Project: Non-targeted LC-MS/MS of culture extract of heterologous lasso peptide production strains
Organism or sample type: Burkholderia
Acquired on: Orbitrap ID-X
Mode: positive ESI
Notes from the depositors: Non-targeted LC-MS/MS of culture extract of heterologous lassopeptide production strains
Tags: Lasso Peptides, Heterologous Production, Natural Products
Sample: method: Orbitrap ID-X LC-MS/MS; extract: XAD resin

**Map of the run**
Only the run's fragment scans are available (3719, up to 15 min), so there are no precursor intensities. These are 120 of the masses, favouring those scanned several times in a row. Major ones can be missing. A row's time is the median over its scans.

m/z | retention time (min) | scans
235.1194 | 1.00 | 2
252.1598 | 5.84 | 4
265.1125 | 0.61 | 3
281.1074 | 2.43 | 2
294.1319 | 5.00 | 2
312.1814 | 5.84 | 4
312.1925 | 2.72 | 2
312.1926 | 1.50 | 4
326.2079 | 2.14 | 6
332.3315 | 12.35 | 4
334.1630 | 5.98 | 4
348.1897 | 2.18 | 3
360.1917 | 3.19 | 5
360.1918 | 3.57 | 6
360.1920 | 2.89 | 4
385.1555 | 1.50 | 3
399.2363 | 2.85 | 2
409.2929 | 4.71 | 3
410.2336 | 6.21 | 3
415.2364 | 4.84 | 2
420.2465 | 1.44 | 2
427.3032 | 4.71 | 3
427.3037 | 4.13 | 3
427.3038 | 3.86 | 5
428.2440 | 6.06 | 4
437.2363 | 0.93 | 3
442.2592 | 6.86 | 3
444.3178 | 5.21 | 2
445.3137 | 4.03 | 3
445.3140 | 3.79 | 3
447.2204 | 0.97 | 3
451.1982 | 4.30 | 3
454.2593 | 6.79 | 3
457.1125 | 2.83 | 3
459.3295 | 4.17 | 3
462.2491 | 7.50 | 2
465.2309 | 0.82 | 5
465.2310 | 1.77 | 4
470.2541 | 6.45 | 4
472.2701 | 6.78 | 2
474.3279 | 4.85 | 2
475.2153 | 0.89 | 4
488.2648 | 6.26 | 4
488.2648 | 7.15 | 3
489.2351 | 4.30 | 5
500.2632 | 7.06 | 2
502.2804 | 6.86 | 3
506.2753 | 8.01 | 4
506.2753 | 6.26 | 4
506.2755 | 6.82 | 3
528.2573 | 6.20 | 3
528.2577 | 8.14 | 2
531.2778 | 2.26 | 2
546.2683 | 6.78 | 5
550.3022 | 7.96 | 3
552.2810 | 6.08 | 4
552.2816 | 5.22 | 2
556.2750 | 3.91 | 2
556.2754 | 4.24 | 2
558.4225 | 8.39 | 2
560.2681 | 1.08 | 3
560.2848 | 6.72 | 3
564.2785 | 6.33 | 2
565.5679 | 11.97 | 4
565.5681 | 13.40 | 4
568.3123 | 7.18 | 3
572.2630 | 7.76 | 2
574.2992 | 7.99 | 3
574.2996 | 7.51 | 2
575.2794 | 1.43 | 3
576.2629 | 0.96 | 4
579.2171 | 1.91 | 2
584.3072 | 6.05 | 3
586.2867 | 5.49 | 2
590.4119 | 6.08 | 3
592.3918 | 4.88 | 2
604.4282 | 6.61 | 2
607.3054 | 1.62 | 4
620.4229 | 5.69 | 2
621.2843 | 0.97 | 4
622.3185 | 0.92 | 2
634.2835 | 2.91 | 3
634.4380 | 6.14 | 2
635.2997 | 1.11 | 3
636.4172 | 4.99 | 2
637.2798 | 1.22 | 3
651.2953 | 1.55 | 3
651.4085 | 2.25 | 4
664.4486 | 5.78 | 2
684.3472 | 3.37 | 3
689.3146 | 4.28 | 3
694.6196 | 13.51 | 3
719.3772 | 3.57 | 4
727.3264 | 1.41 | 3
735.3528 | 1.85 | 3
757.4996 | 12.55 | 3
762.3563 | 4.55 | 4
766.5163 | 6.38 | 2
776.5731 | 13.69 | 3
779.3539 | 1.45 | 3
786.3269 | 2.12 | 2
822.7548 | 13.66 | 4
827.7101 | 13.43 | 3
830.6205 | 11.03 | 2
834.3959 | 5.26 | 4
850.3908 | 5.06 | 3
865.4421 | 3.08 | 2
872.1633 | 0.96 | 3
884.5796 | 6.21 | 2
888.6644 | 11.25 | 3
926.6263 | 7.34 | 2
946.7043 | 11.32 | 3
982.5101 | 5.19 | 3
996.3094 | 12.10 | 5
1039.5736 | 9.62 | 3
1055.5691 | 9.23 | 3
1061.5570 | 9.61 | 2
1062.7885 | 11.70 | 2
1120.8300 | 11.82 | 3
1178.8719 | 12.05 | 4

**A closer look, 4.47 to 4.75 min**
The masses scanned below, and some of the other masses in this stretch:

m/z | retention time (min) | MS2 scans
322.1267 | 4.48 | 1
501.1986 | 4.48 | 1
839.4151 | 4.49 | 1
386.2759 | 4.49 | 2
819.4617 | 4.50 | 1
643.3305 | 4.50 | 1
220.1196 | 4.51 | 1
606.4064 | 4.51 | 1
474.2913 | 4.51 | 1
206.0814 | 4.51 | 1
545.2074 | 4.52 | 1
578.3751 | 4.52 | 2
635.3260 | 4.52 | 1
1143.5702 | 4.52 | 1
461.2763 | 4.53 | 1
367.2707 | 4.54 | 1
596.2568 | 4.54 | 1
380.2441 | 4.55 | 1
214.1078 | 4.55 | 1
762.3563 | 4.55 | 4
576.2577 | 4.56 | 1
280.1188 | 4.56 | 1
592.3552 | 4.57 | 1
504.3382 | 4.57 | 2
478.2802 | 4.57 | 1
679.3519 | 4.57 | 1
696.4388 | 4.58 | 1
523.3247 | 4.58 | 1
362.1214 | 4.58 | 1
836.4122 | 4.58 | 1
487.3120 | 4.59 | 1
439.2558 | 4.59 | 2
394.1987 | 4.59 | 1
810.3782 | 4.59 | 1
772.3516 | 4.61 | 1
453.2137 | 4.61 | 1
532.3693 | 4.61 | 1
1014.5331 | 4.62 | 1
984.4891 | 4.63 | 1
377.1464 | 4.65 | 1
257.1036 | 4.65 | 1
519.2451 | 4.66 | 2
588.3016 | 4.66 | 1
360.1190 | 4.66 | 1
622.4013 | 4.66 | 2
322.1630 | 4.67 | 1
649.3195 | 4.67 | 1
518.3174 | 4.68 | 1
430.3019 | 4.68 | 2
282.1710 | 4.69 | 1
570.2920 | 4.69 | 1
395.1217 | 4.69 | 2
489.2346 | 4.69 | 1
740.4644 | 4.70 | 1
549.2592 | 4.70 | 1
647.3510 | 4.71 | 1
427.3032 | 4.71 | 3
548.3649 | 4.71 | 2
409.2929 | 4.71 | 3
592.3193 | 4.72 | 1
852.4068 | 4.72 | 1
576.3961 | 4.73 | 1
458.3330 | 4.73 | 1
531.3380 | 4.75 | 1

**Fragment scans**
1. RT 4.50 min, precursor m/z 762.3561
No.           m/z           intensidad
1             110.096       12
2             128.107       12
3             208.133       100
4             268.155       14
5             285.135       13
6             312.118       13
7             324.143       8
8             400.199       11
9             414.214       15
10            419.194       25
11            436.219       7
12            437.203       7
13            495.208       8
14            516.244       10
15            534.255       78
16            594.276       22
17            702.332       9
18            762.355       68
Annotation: Fragments with one fitting formula: 128.107 C7H14NO+, 110.096 C7H12N+. No confident formula. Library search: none.

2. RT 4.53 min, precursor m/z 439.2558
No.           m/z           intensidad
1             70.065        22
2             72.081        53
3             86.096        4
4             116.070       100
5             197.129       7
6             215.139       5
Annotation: C21H35N4O6+; most likely C21H34N4O6 as [M+H]+. No structure assigned. (p = 0.83).
Fragment ions: 70.065: C4H8N+; 72.081: C4H10N+; 86.096: C5H12N+; 116.070: C5H10NO2+; 197.129: C10H17N2O2+; 215.139: C10H19N2O3+

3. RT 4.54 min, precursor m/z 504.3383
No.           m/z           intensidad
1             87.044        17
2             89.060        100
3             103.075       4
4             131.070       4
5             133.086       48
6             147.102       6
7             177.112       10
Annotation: C22H50NO11+; most likely C22H46O11 as [M+NH4]+. No structure assigned. (p = 0.91). Class: Organooxygen compounds.
Fragment ions: 87.044: C4H7O2+; 89.060: C4H9O2+; 103.075: C5H11O2+; 147.102: C7H15O3+; 177.112: C8H17O4+
Structure candidates for C22H46O11 [M+NH4]+, most likely first: 61% CCOCCOCCOCCOCCOCCOCCOCCOCCOCCOCCO; 3% OCCOCCOCCOCCOCCCCOCCOCCOCCOCCOCCO; 36% something else

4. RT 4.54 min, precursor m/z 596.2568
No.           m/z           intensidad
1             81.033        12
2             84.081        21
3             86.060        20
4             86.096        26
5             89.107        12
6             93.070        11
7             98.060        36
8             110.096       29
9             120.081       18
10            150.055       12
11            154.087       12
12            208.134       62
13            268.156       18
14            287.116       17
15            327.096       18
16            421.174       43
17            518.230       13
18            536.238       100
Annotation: Fragments with one fitting formula: 154.087 C8H12NO2+, 120.081 C8H10N+, 110.096 C7H12N+, 98.060 C5H8NO+, 93.070 C7H9+, 89.107 C4H13N2+, 86.096 C5H12N+, 86.060 C4H8NO+, 84.081 C5H10N+, 81.033 C5H5O+. Possible markers: 120.081 (phenylalanine immonium), 86.096 (leucine or isoleucine immonium), 84.081 (lysine or pipecolate immonium). No confident formula. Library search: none.

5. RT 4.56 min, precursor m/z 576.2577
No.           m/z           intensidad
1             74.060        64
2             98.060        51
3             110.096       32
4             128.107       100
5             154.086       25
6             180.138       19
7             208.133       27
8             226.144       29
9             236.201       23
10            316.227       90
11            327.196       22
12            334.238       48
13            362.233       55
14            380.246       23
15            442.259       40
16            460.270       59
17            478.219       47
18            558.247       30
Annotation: Neutral losses: H2O to 558.247. Fragments with one fitting formula: 110.096 C7H12N+, 74.060 C3H8NO+. Ranked ion formulas (unconfirmed): C31H39NNaO8+ 0.23. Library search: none.

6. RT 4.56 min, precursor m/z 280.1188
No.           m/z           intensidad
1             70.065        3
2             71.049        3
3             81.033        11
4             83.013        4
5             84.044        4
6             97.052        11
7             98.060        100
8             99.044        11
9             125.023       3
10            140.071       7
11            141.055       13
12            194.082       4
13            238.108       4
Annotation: Tentative composition C14H18NO5+. (p = 0.63).
Fragment ions: 81.033: C5H5O+ (loss of C9H13NO4); 83.013: C4H3O2+ (loss of C10H15NO3); 84.044: C4H6NO+ (loss of C10H12O4); 98.060: C5H8NO+ (loss of C9H10O4); 99.044: C5H7O2+ (loss of C9H11NO3); 140.071: C7H10NO2+ (loss of C7H8O3); 141.055: C7H9O3+ (loss of C7H9NO2)

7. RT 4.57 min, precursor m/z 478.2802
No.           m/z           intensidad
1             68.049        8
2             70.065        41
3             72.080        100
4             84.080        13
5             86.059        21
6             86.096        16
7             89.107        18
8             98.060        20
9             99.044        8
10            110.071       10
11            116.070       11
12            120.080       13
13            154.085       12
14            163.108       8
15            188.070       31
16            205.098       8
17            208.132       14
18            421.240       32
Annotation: Fragments with one fitting formula: 163.108 C6H15N2O3+, 120.080 C8H10N+, 116.070 C5H10NO2+, 110.071 C5H8N3+, 99.044 C5H7O2+, 89.107 C4H13N2+, 86.096 C5H12N+, 86.059 C4H8NO+, 84.080 C5H10N+, 72.080 C4H10N+, 70.065 C4H8N+, 68.049 C4H6N+. Possible markers: 86.096 (leucine or isoleucine immonium), 70.065 (proline immonium). No confident formula. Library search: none.

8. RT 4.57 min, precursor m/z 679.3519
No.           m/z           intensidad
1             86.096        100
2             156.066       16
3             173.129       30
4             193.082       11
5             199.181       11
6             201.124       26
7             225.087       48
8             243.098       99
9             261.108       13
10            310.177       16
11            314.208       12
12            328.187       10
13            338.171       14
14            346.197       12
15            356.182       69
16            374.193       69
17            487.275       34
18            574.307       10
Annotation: Fragments with one fitting formula: 173.129 C8H17N2O2+, 156.066 C7H10NO3+, 86.096 C5H12N+. Possible markers: 86.096 (leucine or isoleucine immonium). Ranked ion formulas (unconfirmed): C28H51N6O13+ 0.12. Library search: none.

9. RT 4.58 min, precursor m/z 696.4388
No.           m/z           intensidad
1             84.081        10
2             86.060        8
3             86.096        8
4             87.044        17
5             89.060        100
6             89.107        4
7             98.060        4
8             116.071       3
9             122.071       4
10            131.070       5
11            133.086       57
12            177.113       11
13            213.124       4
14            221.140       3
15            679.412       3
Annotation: [M+NH4]+ of C30H62O16, probably HO-PEG15-OH, OCCOCCOCCOCCOCCOCCOCCOCCOCCOCCOCCOCCOCCOCCOCCO. (p = 0.86). Class: Organooxygen compounds.
Fragment ions: 87.044: C4H7O2+; 89.060: C4H9O2+ (piece *CCOCCO); 131.070: C6H11O3+; 177.113: C8H17O4+ (piece *CCOCCOCCOCCO)
Structure candidates for C30H62O16 [M+NH4]+, most likely first: 86% HO-PEG15-OH, OCCOCCOCCOCCOCCOCCOCCOCCOCCOCCOCCOCCOCCOCCOCCO; 14% something else

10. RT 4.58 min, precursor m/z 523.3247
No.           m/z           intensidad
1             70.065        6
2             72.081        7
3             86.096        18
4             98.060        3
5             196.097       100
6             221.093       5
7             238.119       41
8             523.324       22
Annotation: Tentative composition C25H43N6O6+. Another ion of the same compound would help confirm this. (p = 0.64).
Fragment ions: 70.065: C4H8N+; 72.081: C4H10N+; 86.096: C5H12N+; 196.097: C10H14NO3+; 221.093: C11H13N2O3+; 238.119: C11H16N3O3+; 523.324: C25H43N6O6+ precursor

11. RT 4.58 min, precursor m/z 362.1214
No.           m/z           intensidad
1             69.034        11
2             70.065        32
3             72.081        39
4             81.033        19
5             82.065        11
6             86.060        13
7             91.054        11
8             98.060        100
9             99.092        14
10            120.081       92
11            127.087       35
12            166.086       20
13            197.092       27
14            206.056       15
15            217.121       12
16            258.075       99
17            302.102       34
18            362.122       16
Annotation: Tentative composition C16H21NNaO7+. Another ion of the same compound would help confirm this. (p = 0.76).
Fragment ions: 69.034: C4H5O+; 70.065: C4H8N+; 72.081: C4H10N+; 81.033: C5H5O+; 82.065: C5H8N+; 86.060: C4H8NO+; 91.054: C7H7+; 98.060: C5H8NO+; 120.081: C8H10N+; 166.086: C9H12NO2+ (loss of C7H9NaO5); 206.056: C9H11NaO4+•; 258.075: C12H13NNaO4+ (loss of C4H8O3); 302.102: C16H16NO5+; 362.122: C16H21NNaO7+ precursor

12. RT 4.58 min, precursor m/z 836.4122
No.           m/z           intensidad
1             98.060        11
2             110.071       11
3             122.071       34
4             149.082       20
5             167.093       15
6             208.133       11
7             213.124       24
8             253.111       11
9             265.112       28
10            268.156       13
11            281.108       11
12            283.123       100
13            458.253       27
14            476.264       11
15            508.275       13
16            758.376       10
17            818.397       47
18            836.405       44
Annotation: Fragments with one fitting formula: 167.093 C7H11N4O+, 149.082 C7H9N4+, 122.071 C6H8N3+, 110.071 C5H8N3+, 98.060 C5H8NO+. No confident formula. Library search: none.

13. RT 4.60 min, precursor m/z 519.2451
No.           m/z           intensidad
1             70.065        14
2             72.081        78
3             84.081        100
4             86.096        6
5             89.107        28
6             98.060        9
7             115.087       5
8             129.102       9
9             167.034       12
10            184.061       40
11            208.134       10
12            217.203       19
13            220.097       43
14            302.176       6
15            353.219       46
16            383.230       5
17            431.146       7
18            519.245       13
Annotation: Fragments with one fitting formula: 129.102 C6H13N2O+, 98.060 C5H8NO+, 89.107 C4H13N2+, 86.096 C5H12N+, 84.081 C5H10N+, 72.081 C4H10N+, 70.065 C4H8N+. Possible markers: 84.081 (lysine or pipecolate immonium). No confident formula. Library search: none.

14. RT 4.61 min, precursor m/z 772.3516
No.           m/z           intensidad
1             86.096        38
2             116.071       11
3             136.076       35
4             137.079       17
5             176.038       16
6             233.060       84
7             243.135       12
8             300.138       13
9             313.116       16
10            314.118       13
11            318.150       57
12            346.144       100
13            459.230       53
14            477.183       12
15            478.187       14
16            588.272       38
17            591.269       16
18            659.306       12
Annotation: Fragments with one fitting formula: 136.076 C8H10NO+, 116.071 C5H10NO2+, 86.096 C5H12N+. Possible markers: 136.076 (tyrosine immonium), 86.096 (leucine or isoleucine immonium). No confident formula. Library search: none.

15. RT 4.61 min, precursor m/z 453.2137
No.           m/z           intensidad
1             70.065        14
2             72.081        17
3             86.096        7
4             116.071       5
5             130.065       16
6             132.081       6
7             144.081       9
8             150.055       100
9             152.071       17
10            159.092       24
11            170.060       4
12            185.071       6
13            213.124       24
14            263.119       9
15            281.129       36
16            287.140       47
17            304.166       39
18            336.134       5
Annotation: Tentative composition C24H29N4O5+. (p = 0.81).
Fragment ions: 70.065: C4H8N+; 72.081: C4H10N+; 86.096: C5H12N+; 116.071: C5H10NO2+; 130.065: C9H8N+; 132.081: C9H10N+; 144.081: C10H10N+; 150.055: C8H8NO2+; 152.071: C8H10NO2+; 159.092: C10H11N2+; 170.060: C11H8NO+; 185.071: C11H9N2O+; 213.124: C10H17N2O3+; 263.119: C17H15N2O+ (loss of C7H14N2O4); 281.129: C17H17N2O2+ (loss of C7H12N2O3); 287.140: C16H19N2O3+ (loss of C8H10N2O2); 304.166: C16H22N3O3+ (loss of C8H7NO2); 336.134: C19H18N3O3+ (loss of C5H11NO2)

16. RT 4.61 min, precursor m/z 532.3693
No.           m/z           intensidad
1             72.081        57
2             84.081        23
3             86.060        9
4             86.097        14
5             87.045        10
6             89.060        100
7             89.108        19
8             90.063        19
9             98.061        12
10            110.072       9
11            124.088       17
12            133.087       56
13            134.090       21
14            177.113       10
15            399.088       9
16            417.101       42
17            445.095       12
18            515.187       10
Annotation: Tentative composition C24H54NO11+. (p = 0.73).
Fragment ions: 87.045: C4H7O2+; 89.060: C4H9O2+

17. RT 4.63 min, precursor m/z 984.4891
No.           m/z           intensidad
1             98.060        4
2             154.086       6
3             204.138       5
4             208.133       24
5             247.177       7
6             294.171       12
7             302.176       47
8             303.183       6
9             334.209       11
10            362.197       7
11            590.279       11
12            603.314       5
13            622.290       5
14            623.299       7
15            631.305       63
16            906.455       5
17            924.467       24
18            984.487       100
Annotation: Neutral losses: C2H4O2 to 924.467. Fragments with one fitting formula: 98.060 C5H8NO+. No confident formula. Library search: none.

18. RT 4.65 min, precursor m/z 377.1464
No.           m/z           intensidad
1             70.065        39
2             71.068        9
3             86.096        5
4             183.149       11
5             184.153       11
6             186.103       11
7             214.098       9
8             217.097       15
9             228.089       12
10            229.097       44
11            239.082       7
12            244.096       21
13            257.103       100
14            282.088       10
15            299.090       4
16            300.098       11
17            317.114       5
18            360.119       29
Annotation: [M+H]+ of C17H20N4O6, probably Riboflavin, Cc1cc2nc3c(=O)[nH]c(=O)nc-3n(CC(O)C(O)C(O)CO)c2cc1C. (p = 0.80). Class: Pteridines and derivatives.
Fragment ions: 70.065: C4H8N+; 86.096: C5H12N+; 186.103: C11H12N3+ (loss of C6H9NO6); 214.098: C12H12N3O+ (loss of C5H9NO5); 217.097: C12H13N2O2+ (loss of C5H8N2O4); 228.089: C13H12N2O2+•; 229.097: C13H13N2O2+ (loss of C4H8N2O4); 239.082: C14H11N2O2+ (loss of C3H10N2O4); 244.096: C12H12N4O2+•; 282.088: C15H12N3O3+; 300.098: C15H14N3O4+ (loss of C2H7NO2); 317.114: C16H17N2O5+ (loss of CH4N2O); 360.119: C17H18N3O6+ (loss of NH3)
Structure candidates for C17H20N4O6 [M+H]+, most likely first: 80% Riboflavin, Cc1cc2nc3c(=O)[nH]c(=O)nc-3n(CC(O)C(O)C(O)CO)c2cc1C; 20% something else

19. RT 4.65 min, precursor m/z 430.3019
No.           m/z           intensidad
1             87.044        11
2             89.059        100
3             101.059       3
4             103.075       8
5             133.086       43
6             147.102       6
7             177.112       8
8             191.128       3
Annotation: C19H44NO9+; most likely C19H40O9 as [M+NH4]+. No structure assigned. (p = 0.97). Class: Organooxygen compounds.
Fragment ions: 87.044: C4H7O2+; 89.059: C4H9O2+; 103.075: C5H11O2+; 147.102: C7H15O3+; 177.112: C8H17O4+

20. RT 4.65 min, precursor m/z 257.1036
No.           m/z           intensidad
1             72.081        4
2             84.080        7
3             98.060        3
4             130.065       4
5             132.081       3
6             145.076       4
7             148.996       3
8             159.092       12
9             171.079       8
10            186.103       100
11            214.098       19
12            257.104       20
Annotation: The ion is C13H13N4O2+. (p = 1.00).
Fragment ions: 159.092: C10H11N2+ (loss of C3H2N2O2); 186.103: C11H12N3+ (loss of C2HNO2); 214.098: C12H12N3O+ (loss of HNCO); 257.104: C13H13N4O2+ precursor

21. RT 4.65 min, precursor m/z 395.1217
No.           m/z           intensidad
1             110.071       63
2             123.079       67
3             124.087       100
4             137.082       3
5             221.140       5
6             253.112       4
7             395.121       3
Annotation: Ranked ion formulas (unconfirmed): C17H23N4O3S2+ 0.57. Top candidate: [M+H]+ of C17H22N4O3S2. If C17H23N4O3S2+: assigned ions: 253.112 C11H17N4OS+, 124.087 C6H10N3+, 110.071 C5H8N3+. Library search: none.

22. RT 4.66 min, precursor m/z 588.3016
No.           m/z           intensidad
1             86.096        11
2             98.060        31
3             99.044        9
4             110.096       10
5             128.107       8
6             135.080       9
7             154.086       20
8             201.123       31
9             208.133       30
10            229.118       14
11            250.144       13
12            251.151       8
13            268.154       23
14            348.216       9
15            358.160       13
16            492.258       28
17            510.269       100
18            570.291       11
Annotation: C29H42N5O8+; most likely C29H41N5O8 as [M+H]+. No structure assigned. (p = 0.82). Class: Polypeptides. A better scan would help confirm this.
Fragment ions: 86.096: C5H12N+; 98.060: C5H8NO+; 99.044: C5H7O2+; 110.096: C7H12N+; 128.107: C7H14NO+; 135.080: C9H11O+; 154.086: C8H12NO2+; 201.123: C9H17N2O3+; 208.133: C12H18NO2+; 229.118: C10H17N2O4+; 250.144: C14H20NO3+; 251.151: C12H19N4O2+; 268.154: C14H22NO4+; 348.216: C20H30NO4+; 358.160: C15H24N3O7+; 492.258: C26H38NO8+ (loss of C3H4N4); 510.269: C24H38N4O8+•; 570.291: C29H40N5O7+ (loss of H2O)
Structure candidates for C29H41N5O8 [M+H]+, most likely first: 14% CC(C)C(NC(=O)C(CCC(=O)O)NC(=O)C1CCCN1C(=O)C(Cc1ccccc1)NC(=O)C1CCCN1)C(=O)O (in silico); 86% something else

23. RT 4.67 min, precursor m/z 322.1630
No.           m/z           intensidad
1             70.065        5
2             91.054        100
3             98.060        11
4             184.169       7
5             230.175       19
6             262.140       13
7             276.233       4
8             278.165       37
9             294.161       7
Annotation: Neutral losses: C2H4O2 to 262.140. Fragments with one fitting formula: 91.054 C7H7+. Possible markers: 91.054 (benzyl or tropylium). No confident formula. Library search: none.

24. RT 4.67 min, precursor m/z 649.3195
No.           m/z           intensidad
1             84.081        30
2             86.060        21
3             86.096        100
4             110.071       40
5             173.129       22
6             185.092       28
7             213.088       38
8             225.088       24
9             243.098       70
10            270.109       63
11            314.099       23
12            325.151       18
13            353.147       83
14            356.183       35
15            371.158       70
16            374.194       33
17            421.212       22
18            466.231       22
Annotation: Fragments with one fitting formula: 173.129 C8H17N2O2+, 110.071 C5H8N3+, 86.096 C5H12N+, 86.060 C4H8NO+, 84.081 C5H10N+. Possible markers: 110.071 (histidine immonium), 86.096 (leucine or isoleucine immonium), 84.081 (lysine or pipecolate immonium). No confident formula. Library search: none.

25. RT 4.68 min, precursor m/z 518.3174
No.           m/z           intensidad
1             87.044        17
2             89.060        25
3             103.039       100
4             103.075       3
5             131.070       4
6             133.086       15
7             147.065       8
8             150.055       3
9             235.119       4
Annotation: C22H48NO12+; most likely C22H44O12 as [M+NH4]+. No structure assigned. (p = 0.91). Class: Carboxylic acids and derivatives.
Fragment ions: 87.044: C4H7O2+; 89.060: C4H9O2+; 103.039: C4H7O3+; 147.065: C6H11O4+
Structure candidates for C22H44O12 [M+NH4]+, most likely first: 20% CCOC(=O)COCCOCCOCCOCCOCCOCCOCCOCCOCCO (in silico); 3% COC(=O)CCOCCOCCOCCOCCOCCOCCOCCOCCOCCO; 77% something else

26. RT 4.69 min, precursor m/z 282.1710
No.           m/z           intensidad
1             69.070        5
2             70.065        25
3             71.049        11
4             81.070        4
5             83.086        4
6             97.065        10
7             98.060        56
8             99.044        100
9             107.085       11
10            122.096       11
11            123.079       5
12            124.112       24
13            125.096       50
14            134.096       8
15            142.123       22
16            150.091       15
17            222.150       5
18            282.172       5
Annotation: The ion is C15H24NO4+. (p = 0.98).
Fragment ions: 69.070: C5H9+; 70.065: C4H8N+; 71.049: C4H7O+; 81.070: C6H9+; 97.065: C6H9O+ (loss of C9H15NO3); 98.060: C5H8NO+ (loss of C10H16O3); 99.044: C5H7O2+ (loss of C10H17NO2); 107.085: C8H11+ (loss of C7H13NO4); 122.096: C8H12N+ (loss of C7H12O4); 124.112: C8H14N+ (loss of C7H10O4); 125.096: C8H13O+ (loss of C7H11NO3); 134.096: C9H12N+ (loss of C6H12O4); 142.123: C8H16NO+ (loss of C7H8O3); 150.091: C9H12NO+ (loss of C6H12O3); 282.172: C15H24NO4+ precursor

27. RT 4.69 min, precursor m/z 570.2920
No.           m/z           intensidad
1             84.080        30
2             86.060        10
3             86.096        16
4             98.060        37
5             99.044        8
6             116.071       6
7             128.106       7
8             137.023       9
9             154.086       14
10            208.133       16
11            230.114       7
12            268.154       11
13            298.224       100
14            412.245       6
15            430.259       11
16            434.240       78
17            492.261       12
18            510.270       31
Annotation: Elutes with scan 22, and together they fit one molecule, C29H41N5O8, as [M+H]+ there and [M+H-H2O]+ here. From this scan alone: Neutral losses: C2H4O2 to 510.270. Fragments with one fitting formula: 116.071 C5H10NO2+, 86.096 C5H12N+, 86.060 C4H8NO+, 84.080 C5H10N+. Possible markers: 86.096 (leucine or isoleucine immonium), 84.080 (lysine or pipecolate immonium). No confident formula. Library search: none.

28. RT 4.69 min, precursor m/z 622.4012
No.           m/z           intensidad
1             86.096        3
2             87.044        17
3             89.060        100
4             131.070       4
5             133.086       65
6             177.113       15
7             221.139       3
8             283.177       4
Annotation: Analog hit: dodecaethylene glycol | OCCOCCOCCOCCOCCOCCOCCOCCOCCOCCOCCOCCO | [M+NH4]+ | delta +58.0419 | +C3H6O. Ion C27H60NO14+, neutral C27H56O14. Treat the relationship as a lead only.
Fragment ions: 87.044: C4H7O2+; 89.060: C4H9O2+; 131.070: C6H11O3+; 177.113: C8H17O4+; 221.139: C10H21O5+

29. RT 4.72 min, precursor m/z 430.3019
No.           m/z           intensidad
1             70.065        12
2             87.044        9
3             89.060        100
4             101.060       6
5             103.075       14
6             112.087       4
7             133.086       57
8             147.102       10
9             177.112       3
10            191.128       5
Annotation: C19H44NO9+; most likely C19H40O9 as [M+NH4]+. No structure assigned. (p = 0.97). Class: Organooxygen compounds.
Fragment ions: 87.044: C4H7O2+; 89.060: C4H9O2+; 101.060: C5H9O2+; 103.075: C5H11O2+; 147.102: C7H15O3+; 191.128: C9H19O4+

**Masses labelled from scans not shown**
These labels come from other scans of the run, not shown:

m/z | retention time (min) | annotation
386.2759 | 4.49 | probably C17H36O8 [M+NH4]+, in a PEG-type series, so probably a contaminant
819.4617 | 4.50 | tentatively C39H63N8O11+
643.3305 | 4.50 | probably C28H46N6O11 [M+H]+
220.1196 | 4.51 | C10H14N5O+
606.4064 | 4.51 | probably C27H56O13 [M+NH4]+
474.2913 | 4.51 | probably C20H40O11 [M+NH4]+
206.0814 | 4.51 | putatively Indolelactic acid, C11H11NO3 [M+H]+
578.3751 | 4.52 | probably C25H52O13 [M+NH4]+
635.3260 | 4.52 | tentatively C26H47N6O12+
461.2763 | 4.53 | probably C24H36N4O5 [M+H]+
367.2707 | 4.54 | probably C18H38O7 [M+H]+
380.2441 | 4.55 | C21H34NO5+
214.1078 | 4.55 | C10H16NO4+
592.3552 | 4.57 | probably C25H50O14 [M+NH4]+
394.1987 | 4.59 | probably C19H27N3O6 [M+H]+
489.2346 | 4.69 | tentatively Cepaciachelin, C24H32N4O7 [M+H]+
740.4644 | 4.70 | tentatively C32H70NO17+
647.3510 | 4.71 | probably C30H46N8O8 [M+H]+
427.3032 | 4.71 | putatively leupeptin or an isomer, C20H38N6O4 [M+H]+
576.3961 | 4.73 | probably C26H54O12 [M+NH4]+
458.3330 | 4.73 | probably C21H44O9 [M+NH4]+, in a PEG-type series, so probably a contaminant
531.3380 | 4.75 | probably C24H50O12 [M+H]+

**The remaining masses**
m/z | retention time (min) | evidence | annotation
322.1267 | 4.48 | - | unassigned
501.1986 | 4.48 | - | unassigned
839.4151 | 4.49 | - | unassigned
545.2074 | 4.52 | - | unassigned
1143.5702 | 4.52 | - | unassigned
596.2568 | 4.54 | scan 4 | unassigned
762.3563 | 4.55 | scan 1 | unassigned
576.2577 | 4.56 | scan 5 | unassigned
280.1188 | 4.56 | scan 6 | tentatively C14H18NO5+
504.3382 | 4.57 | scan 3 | probably C22H46O11 [M+NH4]+, in a PEG-type series, so probably a contaminant
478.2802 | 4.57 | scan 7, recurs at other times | unassigned (perhaps background, or a peak's tail)
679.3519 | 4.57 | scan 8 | unassigned
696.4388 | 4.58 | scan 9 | likely HO-PEG15-OH, C30H62O16 [M+NH4]+, usually a lab contaminant
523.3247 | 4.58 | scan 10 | tentatively C25H43N6O6+
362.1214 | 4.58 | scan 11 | tentatively C16H21NNaO7+
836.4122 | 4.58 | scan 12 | unassigned
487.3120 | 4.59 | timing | probably [M+H]+ of the molecule that gives 504.3382 (C22H46O11), in a PEG-type series, so probably a contaminant
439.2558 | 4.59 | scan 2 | probably C21H34N4O6 [M+H]+
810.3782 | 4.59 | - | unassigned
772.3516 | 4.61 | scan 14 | unassigned
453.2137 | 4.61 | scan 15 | tentatively C24H29N4O5+
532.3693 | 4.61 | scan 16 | tentatively C24H54NO11+
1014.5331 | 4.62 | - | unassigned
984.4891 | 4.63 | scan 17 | unassigned
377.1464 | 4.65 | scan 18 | likely Riboflavin, C17H20N4O6 [M+H]+
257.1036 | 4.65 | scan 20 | C13H13N4O2+
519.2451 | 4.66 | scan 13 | unassigned
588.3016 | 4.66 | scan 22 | probably C29H41N5O8 [M+H]+
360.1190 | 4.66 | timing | probably [M+H-NH3]+ of the molecule that gives 377.1464 (likely Riboflavin)
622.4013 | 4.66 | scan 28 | probably C27H56O14 [M+NH4]+
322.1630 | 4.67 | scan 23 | unassigned
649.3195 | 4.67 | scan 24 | unassigned
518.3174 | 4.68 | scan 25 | probably C22H44O12 [M+NH4]+
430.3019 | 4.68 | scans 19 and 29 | probably C19H40O9 [M+NH4]+, in a PEG-type series, so probably a contaminant
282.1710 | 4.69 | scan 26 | C15H24NO4+
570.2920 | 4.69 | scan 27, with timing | probably [M+H-H2O]+ of the molecule that gives 588.3016 (C29H41N5O8)
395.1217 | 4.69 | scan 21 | unassigned
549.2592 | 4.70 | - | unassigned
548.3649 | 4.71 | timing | probably [M+NH4]+ of the molecule that gives 531.3380 (C24H50O12)
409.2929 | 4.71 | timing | probably [M+H-H2O]+ of the molecule that gives 427.3032 (putatively leupeptin or an isomer)
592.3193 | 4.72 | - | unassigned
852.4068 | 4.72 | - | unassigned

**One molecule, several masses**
- At 4.57 min, 2 masses probably come from one molecule, C22H46O11, in a PEG-type series, so probably a contaminant: 504.3382 [M+NH4]+ and 487.3120 [M+H]+.
- At 4.65 min, 2 masses probably come from one molecule, likely Riboflavin (C17H20N4O6): 377.1464 [M+H]+ and 360.1190 [M+H-NH3]+.
- At 4.66 min, 2 masses probably come from one molecule, C29H41N5O8: 588.3016 [M+H]+ and 570.2920 [M+H-H2O]+.
- At 4.71 min, 2 masses probably come from one molecule, putatively leupeptin or an isomer (C20H38N6O4): 427.3032 [M+H]+ and 409.2929 [M+H-H2O]+.
- At 4.75 min, 2 masses probably come from one molecule, C24H50O12: 531.3380 [M+H]+ and 548.3649 [M+NH4]+.